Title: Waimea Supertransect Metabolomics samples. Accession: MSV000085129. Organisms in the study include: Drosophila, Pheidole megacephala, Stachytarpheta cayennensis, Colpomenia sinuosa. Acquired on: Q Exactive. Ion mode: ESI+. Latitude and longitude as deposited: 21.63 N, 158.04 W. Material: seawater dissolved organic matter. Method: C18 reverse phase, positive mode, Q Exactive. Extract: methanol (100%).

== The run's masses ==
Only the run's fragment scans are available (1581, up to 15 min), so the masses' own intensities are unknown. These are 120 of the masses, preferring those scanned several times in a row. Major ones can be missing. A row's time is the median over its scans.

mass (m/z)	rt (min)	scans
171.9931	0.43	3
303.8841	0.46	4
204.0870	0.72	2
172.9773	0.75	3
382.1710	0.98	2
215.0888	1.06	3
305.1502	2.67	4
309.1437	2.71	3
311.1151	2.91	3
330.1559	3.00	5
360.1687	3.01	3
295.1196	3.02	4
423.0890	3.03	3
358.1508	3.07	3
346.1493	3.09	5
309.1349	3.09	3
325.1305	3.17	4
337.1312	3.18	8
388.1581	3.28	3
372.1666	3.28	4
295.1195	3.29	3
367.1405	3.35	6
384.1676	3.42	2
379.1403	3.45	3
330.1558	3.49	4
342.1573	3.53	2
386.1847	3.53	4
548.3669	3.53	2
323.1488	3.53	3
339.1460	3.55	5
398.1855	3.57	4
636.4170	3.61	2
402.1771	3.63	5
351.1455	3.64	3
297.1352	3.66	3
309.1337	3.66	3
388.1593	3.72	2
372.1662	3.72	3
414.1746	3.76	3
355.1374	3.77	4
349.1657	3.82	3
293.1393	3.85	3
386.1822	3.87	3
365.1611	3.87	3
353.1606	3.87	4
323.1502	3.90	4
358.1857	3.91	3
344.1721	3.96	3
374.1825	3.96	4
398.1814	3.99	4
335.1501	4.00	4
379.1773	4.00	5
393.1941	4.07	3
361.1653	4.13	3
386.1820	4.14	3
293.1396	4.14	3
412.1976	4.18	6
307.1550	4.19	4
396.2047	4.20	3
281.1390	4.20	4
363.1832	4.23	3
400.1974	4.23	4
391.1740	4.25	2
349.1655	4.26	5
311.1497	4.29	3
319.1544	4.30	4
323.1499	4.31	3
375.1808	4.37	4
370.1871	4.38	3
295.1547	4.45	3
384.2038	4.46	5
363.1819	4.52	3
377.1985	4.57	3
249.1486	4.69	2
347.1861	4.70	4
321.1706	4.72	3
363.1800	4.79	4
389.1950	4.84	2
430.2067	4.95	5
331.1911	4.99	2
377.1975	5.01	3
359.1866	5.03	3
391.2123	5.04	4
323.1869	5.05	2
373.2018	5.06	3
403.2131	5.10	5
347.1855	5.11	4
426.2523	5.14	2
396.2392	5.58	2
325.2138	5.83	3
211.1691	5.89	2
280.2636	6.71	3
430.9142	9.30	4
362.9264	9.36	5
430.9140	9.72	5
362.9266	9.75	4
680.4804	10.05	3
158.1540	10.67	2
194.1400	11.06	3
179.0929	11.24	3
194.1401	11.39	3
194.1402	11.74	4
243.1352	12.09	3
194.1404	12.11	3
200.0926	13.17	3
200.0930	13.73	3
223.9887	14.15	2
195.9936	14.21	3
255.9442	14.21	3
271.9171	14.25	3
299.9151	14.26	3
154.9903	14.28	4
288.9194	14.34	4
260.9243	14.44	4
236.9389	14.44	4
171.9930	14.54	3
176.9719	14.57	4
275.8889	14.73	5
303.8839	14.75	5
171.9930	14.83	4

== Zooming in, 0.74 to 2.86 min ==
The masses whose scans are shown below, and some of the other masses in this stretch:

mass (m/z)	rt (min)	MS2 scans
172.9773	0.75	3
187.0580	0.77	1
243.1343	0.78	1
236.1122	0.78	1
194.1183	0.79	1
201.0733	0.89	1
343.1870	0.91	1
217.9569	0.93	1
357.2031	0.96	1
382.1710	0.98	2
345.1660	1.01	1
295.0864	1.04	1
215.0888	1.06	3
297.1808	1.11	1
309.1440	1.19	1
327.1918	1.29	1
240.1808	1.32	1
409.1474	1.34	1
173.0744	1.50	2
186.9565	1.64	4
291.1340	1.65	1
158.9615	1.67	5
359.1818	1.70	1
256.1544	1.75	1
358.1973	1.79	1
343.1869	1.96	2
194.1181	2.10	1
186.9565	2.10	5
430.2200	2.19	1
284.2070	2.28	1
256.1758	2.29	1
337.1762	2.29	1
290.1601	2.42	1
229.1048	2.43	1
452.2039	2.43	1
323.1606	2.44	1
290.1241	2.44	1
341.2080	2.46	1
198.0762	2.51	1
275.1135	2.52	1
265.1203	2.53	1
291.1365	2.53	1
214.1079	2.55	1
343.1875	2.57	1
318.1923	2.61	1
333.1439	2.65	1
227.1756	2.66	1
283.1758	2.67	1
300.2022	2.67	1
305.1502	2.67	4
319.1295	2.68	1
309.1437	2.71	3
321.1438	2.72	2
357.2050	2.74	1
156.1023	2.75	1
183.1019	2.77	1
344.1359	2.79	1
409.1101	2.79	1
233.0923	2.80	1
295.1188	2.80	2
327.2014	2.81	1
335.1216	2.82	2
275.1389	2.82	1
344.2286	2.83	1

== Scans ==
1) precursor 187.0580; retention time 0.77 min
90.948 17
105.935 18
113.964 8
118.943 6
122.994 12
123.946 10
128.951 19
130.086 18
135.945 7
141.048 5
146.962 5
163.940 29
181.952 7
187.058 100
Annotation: Likely inorganic or metal-containing ion. This scan alone may not settle the call. Confidence 0.78.

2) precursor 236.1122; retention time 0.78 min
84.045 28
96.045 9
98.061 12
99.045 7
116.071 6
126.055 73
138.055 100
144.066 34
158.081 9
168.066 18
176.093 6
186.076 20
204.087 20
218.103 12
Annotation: [M+H]+ of C9H17NO6; probably Methyl 2-acetamido-2-deoxy-glucopyranoside, COC1OC(CO)C(O)C(O)C1NC(C)=O or a near isomer. Confidence 0.78. Likely class: Organooxygen compounds.
Peak formulas, by exact mass:
  218.103 C9H16NO5+ loss of H2O
  204.087 C8H14NO5+ loss of CH4O
  186.076 C8H12NO4+
  176.093 C7H14NO4+ loss of C2H4O2
  168.066 C8H10NO3+
  158.081 C7H12NO3+ loss of C2H6O3
  144.066 C6H10NO3+ loss of C3H8O3
  138.055 C7H8NO2+
  126.055 C6H8NO2+
  116.071 C5H10NO2+
  99.045 C5H7O2+
  98.061 C5H8NO+
  96.045 C5H6NO+
  84.045 C4H6NO+

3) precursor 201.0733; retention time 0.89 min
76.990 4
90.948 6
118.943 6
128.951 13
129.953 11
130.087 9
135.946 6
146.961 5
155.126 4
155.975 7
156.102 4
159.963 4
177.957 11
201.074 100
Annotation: Likely inorganic or metal-containing ion. Confidence 0.80.

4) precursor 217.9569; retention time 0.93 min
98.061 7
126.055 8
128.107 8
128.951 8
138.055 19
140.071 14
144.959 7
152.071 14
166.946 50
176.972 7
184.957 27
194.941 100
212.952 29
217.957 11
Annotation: Probably not a sample metabolite as such: iron adduct ion, FeC5H8NO3S+. Confidence 0.84.

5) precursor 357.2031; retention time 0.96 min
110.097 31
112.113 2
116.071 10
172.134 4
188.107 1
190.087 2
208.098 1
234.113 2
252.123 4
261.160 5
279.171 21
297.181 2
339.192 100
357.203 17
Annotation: Ranked ion formulas (unconfirmed): C17H29N2O6+ 0.83. The first would be C17H28N2O6 as [M+H]+. If C17H29N2O6+: peaks explained: 339.192 C17H27N2O5+, 279.171 C15H23N2O3+, 261.160 C15H21N2O2+, 252.123 C13H18NO4+, 116.071 C5H10NO2+, 110.097 C7H12N+.

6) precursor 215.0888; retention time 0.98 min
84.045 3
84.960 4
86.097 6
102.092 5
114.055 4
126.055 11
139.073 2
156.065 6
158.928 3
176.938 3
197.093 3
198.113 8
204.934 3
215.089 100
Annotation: Unknown.

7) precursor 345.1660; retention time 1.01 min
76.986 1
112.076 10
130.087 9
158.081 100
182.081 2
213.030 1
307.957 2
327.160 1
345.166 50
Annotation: Ranked ion formulas (unconfirmed): C15H25N2O7+ 0.65. The first would be C15H24N2O7 as [M+H]+. If C15H25N2O7+: peaks explained: 158.081 C7H12NO3+, 130.087 C6H12NO2+, 112.076 C6H10NO+.

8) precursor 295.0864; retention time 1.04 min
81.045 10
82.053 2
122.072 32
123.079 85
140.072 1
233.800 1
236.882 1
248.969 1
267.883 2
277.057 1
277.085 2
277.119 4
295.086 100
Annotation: Ion C12H15N4O3S+, likely [M+H]+ of C12H14N4O3S; structure open. Confidence 0.73.
Candidates for C12H14N4O3S [M+H]+, with the chance of each:
  Cc1ncc(Cn2c(C)c(CC(=O)O)sc2=O)c(N)n1 (in silico) (14%)
  Cc1ncc(C[n+]2csc(C(O)C(=O)[O-])c2C)c(N)n1 (in silico) (3%)
  none of these (83%)
Peak formulas, by exact mass:
  295.086 C12H15N4O3S+ (precursor)
  123.079 C6H9N3+•
  122.072 C6H8N3+
  81.045 C4H5N2+

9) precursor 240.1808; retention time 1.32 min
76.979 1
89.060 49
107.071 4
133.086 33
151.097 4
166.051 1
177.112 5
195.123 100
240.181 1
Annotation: [M+NH4]+ of C10H22O5, probably 3,6,9,12-Tetraoxatetradecan-1-ol, CCOCCOCCOCCOCCO. Confidence 0.73. Likely class: Organooxygen compounds.
Candidates for C10H22O5 [M+NH4]+, with the chance of each:
  3,6,9,12-Tetraoxatetradecan-1-ol, CCOCCOCCOCCOCCO (73%)
  none of these (27%)
Peak formulas, by exact mass:
  240.181 C10H26NO5+ (precursor)
  195.123 C8H19O5+ loss of C2H7N
  177.112 C8H17O4+
  107.071 C4H11O3+ (*OCCOCCO)
  89.060 C4H9O2+

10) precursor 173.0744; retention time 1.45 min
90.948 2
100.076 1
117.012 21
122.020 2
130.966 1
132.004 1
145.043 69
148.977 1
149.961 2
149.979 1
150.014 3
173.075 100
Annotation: Ion C7H13N2OS+, likely [M+H]+ of C7H12N2OS; structure open. Confidence 0.90.
Candidates for C7H12N2OS [M+H]+, with the chance of each:
  3-ethyl-2-ethylimino-1,3-thiazolidin-4-one, CCN=C1SCC(=O)N1CC (13%)
  1,3-diethyl-2-sulfanylideneimidazolidin-4-one, CCN1CC(=O)N(CC)C1=S (9%)
  none of these (78%)
Peak formulas, by exact mass:
  173.075 C7H13N2OS+ (precursor)
  145.043 C5H9N2OS+ loss of C2H4
  117.012 C3H5N2OS+ loss of C4H8

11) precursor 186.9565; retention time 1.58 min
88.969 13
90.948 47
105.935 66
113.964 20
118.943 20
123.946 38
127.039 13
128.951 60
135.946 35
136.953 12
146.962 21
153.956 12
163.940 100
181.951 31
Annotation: Likely inorganic or metal-containing ion. Confidence 0.80.

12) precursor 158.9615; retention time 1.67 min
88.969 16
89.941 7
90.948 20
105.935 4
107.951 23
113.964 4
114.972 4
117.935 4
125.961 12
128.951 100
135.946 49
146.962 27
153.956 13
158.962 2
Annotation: Likely salt cluster ion. Confidence 0.80.

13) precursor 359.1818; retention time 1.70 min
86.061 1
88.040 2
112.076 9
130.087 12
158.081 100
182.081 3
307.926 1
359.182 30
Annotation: Ranked ion formulas (unconfirmed): C16H27N2O7+ 0.72. The first would be C16H26N2O7 as [M+H]+. If C16H27N2O7+: fragment formulas: 158.081 C7H12NO3+, 130.087 C6H12NO2+, 112.076 C6H10NO+.

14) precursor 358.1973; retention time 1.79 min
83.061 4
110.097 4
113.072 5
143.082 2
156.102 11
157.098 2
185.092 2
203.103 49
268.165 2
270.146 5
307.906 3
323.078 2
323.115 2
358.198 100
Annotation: Ranked ion formulas (unconfirmed): C16H28N3O6+ 0.66. The first would be C16H27N3O6 as [M+H]+. If C16H28N3O6+: peaks explained: 270.146 C12H20N3O4+, 203.103 C8H15N2O4+, 185.092 C8H13N2O3+, 156.102 C8H14NO2+, 143.082 C6H11N2O2+, 113.072 C5H9N2O+, 110.097 C7H12N+, 83.061 C4H7N2+.

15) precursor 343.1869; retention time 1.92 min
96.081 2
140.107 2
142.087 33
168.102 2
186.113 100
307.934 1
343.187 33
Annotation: Best ion formula, uncertain: C16H27N2O6+. Confidence 0.68.
Peak formulas, by exact mass:
  343.187 C16H27N2O6+ (precursor)
  186.113 C9H16NO3+
  142.087 C7H12NO2+

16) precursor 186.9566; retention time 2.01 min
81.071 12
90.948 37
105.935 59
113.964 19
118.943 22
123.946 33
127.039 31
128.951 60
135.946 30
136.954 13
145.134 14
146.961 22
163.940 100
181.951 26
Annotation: Likely inorganic or metal-containing ion. Confidence 0.80.

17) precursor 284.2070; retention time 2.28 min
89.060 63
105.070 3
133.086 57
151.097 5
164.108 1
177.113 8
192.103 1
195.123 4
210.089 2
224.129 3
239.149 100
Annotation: [M+NH4]+ of C12H26O6; best candidate, uncertain: 3,6,9,12,15-Pentaoxaheptadecan-1-ol, CCOCCOCCOCCOCCOCCO. Confidence 0.55. Likely class: Organooxygen compounds.
Candidates for C12H26O6 [M+NH4]+, with the chance of each:
  3,6,9,12,15-Pentaoxaheptadecan-1-ol, CCOCCOCCOCCOCCOCCO (55%)
  none of these (45%)
Peak formulas, by exact mass:
  239.149 C10H23O6+ loss of C2H7N
  151.097 C6H15O4+
  133.086 C6H13O3+
  89.060 C4H9O2+

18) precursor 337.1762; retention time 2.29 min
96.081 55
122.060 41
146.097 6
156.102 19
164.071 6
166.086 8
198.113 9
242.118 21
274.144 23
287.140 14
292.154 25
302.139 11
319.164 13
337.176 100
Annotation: Best ion formula, uncertain: C17H25N2O5+. Confidence 0.79.
Peak formulas, by exact mass:
  337.176 C17H25N2O5+ (precursor)
  302.139 C17H20NO4+ loss of H2O + NH3
  287.140 C16H19N2O3+
  274.144 C16H20NO3+ loss of CH5NO2
  242.118 C15H16NO2+
  198.113 C10H16NO3+
  166.086 C9H12NO2+
  164.071 C9H10NO2+
  156.102 C8H14NO2+
  146.097 C10H12N+
  122.060 C7H8NO+
  96.081 C6H10N+

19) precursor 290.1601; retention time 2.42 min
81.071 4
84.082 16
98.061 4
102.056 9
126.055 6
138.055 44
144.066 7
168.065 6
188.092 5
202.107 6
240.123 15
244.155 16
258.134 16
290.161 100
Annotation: Ion C13H24NO6+, likely [M+H]+ of C13H23NO6; structure open. Confidence 0.88.
Peak formulas, by exact mass:
  290.161 C13H24NO6+ (precursor)
  258.134 C12H20NO5+ loss of CH4O
  244.155 C12H22NO4+ loss of CH2O2
  240.123 C12H18NO4+
  202.107 C9H16NO4+ loss of C4H8O2
  144.066 C6H10NO3+
  138.055 C7H8NO2+
  126.055 C6H8NO2+
  102.056 C4H8NO2+
  98.061 C5H8NO+
  84.082 C5H10N+
  81.071 C6H9+

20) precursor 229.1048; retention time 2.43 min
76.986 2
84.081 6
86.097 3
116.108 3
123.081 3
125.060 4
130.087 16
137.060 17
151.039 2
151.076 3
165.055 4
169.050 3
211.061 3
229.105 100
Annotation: By mass alone: 84.081 C5H10N+. Commonly read as 84.081 (lysine or pipecolate immonium), though other structures fit.

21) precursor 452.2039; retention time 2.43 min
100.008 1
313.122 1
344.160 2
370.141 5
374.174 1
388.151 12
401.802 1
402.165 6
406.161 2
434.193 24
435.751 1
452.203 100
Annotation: Best ion formula, uncertain: C19H32NO11+. What was isolated is the M+2 isotope of that ion.

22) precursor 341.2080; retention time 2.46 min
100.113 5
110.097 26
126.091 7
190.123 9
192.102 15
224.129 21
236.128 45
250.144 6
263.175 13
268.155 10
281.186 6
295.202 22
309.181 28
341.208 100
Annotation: Ranked ion formulas (unconfirmed): C17H29N2O5+ 0.79. The first would be C17H28N2O5 as [M+H]+. If C17H29N2O5+: assigned ions: 309.181 C16H25N2O4+, 295.202 C16H27N2O3+, 268.155 C14H22NO4+, 263.175 C15H23N2O2+, 250.144 C14H20NO3+, 236.128 C13H18NO3+, 224.129 C12H18NO3+, 192.102 C11H14NO2+, 190.123 C12H16NO+, 126.091 C7H12NO+, 110.097 C7H12N+, 100.113 C6H14N+.

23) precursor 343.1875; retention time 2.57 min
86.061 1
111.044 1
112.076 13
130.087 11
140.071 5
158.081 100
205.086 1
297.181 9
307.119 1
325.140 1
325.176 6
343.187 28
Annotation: Ranked ion formulas (unconfirmed): C16H27N2O6+ 0.83. The first would be C16H26N2O6 as [M+H]+. If C16H27N2O6+: assigned product ions: 325.176 C16H25N2O5+, 297.181 C15H25N2O4+, 158.081 C7H12NO3+, 140.071 C7H10NO2+, 130.087 C6H12NO2+, 112.076 C6H10NO+.

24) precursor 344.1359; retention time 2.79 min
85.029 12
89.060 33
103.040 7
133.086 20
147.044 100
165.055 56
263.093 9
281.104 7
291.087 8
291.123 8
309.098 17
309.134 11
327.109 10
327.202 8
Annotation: [M+NH4]+ of C15H18O8; probably O=C(O)C=Cc1ccc(OC2OC(CO)C(O)C(O)C2O)cc1 or a near isomer. Confidence 0.70.
Candidates for C15H18O8 [M+NH4]+, with the chance of each:
  O=C(O)C=Cc1ccc(OC2OC(CO)C(O)C(O)C2O)cc1 (35%)
  O=C(C=Cc1ccccc1O)OC1OC(CO)C(O)C(O)C1O (10%)
  Coumaroyl Hexoside, O=C(C=Cc1ccc(O)cc1)OC1OC(CO)C(O)C(O)C1O (6%)
  none of these (49%)
Peak formulas, by exact mass:
  327.109 C15H19O8+ loss of NH3
  309.098 C15H17O7+ loss of H2O + NH3
  291.087 C15H15O6+ loss of 2 H2O + NH3
  281.104 C14H17O6+ loss of CH5NO2
  263.093 C14H15O5+
  165.055 C9H9O3+
  147.044 C9H7O2+
  133.086 C6H13O3+
  103.040 C4H7O3+
  89.060 C4H9O2+
  85.029 C4H5O2+

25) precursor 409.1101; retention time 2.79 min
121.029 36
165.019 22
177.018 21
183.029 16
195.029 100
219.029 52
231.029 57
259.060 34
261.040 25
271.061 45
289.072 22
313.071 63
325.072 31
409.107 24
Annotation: Unassigned.

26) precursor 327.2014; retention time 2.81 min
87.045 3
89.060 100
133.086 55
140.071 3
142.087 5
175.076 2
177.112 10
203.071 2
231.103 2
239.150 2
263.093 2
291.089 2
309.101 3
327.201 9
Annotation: [M+H]+ of C14H30O8; a weak lead is heptaethylene glycol, OCCOCCOCCOCCOCCOCCOCCO or something close to it. Confidence 0.69.
Candidates for C14H30O8 [M+H]+, with the chance of each:
  heptaethylene glycol, OCCOCCOCCOCCOCCOCCOCCO (14%)
  none of these (86%)
Peak formulas, by exact mass:
  327.201 C14H31O8+ (precursor)
  177.112 C8H17O4+
  133.086 C6H13O3+
  89.060 C4H9O2+

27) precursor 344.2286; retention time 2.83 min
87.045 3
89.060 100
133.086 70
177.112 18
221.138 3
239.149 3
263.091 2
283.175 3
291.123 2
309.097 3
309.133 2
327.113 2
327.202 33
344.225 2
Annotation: Elutes with scan 26, and together they fit one molecule, C14H30O8, as [M+H]+ there and [M+NH4]+ here. Best structure, with high confidence: heptaethylene glycol, OCCOCCOCCOCCOCCOCCOCCO (C14H30O8, [M+NH4]+). Confidence 0.96. Likely class: Organooxygen compounds.
Candidates for C14H30O8 [M+NH4]+, with the chance of each:
  heptaethylene glycol, OCCOCCOCCOCCOCCOCCOCCO (96%)
  none of these (4%)
Peak formulas, by exact mass:
  327.202 C14H31O8+ loss of NH3
  177.112 C8H17O4+ (*CCOCCOCCOCCO)
  133.086 C6H13O3+ (*CCOCCOCCO)
  89.060 C4H9O2+ (*CCOCCO)

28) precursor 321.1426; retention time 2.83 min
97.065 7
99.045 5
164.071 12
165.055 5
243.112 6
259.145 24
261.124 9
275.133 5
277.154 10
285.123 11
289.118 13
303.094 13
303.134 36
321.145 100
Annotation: Precursor loses H2O to 303.134, CH4O to 289.118, 2 H2O to 285.123, CO2 to 277.154. By mass alone: 99.045 C5H7O2+, 97.065 C6H9O+.

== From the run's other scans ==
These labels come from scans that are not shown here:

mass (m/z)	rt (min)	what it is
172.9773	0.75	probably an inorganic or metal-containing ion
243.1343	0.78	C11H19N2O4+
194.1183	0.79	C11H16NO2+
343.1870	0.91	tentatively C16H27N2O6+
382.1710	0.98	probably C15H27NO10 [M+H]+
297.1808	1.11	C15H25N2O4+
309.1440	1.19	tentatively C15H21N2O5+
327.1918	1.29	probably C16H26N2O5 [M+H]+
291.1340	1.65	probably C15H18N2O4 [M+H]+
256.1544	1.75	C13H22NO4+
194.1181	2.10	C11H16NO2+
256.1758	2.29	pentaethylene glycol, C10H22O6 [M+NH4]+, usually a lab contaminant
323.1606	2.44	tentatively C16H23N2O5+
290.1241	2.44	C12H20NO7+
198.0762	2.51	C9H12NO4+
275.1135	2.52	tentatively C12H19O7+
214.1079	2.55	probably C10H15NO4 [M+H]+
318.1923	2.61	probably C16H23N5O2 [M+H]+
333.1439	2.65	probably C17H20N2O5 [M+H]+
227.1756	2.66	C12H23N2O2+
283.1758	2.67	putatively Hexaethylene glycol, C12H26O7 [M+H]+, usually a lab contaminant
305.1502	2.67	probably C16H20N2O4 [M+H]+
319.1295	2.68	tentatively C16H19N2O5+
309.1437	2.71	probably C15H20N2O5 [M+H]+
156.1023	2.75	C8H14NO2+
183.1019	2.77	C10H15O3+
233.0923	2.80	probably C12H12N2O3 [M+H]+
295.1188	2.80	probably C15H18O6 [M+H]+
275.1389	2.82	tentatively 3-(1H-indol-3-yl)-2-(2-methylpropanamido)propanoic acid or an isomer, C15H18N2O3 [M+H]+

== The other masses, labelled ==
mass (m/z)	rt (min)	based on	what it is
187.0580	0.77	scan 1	probably an inorganic or metal-containing ion
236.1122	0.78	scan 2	likely Methyl 2-acetamido-2-deoxy-glucopyranoside or an isomer, C9H17NO6 [M+H]+
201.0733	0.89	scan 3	probably an inorganic or metal-containing ion
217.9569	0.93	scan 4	probably an iron adduct ion
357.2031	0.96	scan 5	not assigned
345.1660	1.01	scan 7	not assigned
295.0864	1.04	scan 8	probably C12H14N4O3S [M+H]+
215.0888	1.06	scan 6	not assigned
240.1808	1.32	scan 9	likely 3,6,9,12-Tetraoxatetradecan-1-ol, C10H22O5 [M+NH4]+, usually a lab contaminant
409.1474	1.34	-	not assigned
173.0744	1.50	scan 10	probably C7H12N2OS [M+H]+
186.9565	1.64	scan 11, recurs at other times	probably an inorganic or metal-containing ion (perhaps background, or a peak's tail)
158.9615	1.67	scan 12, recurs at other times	probably a salt cluster ion (perhaps background, or a peak's tail)
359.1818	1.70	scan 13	not assigned
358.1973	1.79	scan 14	not assigned
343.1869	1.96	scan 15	tentatively C16H27N2O6+
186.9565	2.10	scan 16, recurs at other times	probably an inorganic or metal-containing ion (perhaps background, or a peak's tail)
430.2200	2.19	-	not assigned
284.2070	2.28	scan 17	tentatively 3,6,9,12,15-Pentaoxaheptadecan-1-ol, C12H26O6 [M+NH4]+, usually a lab contaminant
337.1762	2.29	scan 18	tentatively C17H25N2O5+
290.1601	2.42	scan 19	probably C13H23NO6 [M+H]+
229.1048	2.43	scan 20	not assigned
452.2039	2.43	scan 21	perhaps an isotope peak of C19H32NO11+
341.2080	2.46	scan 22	not assigned
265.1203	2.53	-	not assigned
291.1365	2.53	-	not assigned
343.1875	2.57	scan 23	not assigned
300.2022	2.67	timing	probably [M+NH4]+ of the molecule that gives 283.1758 (putatively Hexaethylene glycol), usually a lab contaminant
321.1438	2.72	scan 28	not assigned
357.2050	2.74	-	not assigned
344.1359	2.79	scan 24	likely O=C(O)C=Cc1ccc(OC2OC(CO)C(O)C(O)C2O)cc1 or an isomer, C15H18O8 [M+NH4]+
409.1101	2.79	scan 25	not assigned
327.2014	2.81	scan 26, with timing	probably [M+H]+ of the molecule that gives 344.2286 (heptaethylene glycol), usually a lab contaminant
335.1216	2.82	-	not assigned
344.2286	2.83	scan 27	heptaethylene glycol, C14H30O8 [M+NH4]+, usually a lab contaminant

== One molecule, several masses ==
- At 2.67 min, 2 masses probably come from one molecule, putatively Hexaethylene glycol (C12H26O7), usually a lab contaminant: 283.1758 [M+H]+ and 300.2022 [M+NH4]+.
- At 2.83 min, 2 masses probably come from one molecule, heptaethylene glycol (C14H30O8), usually a lab contaminant: 344.2286 [M+NH4]+ and 327.2014 [M+H]+.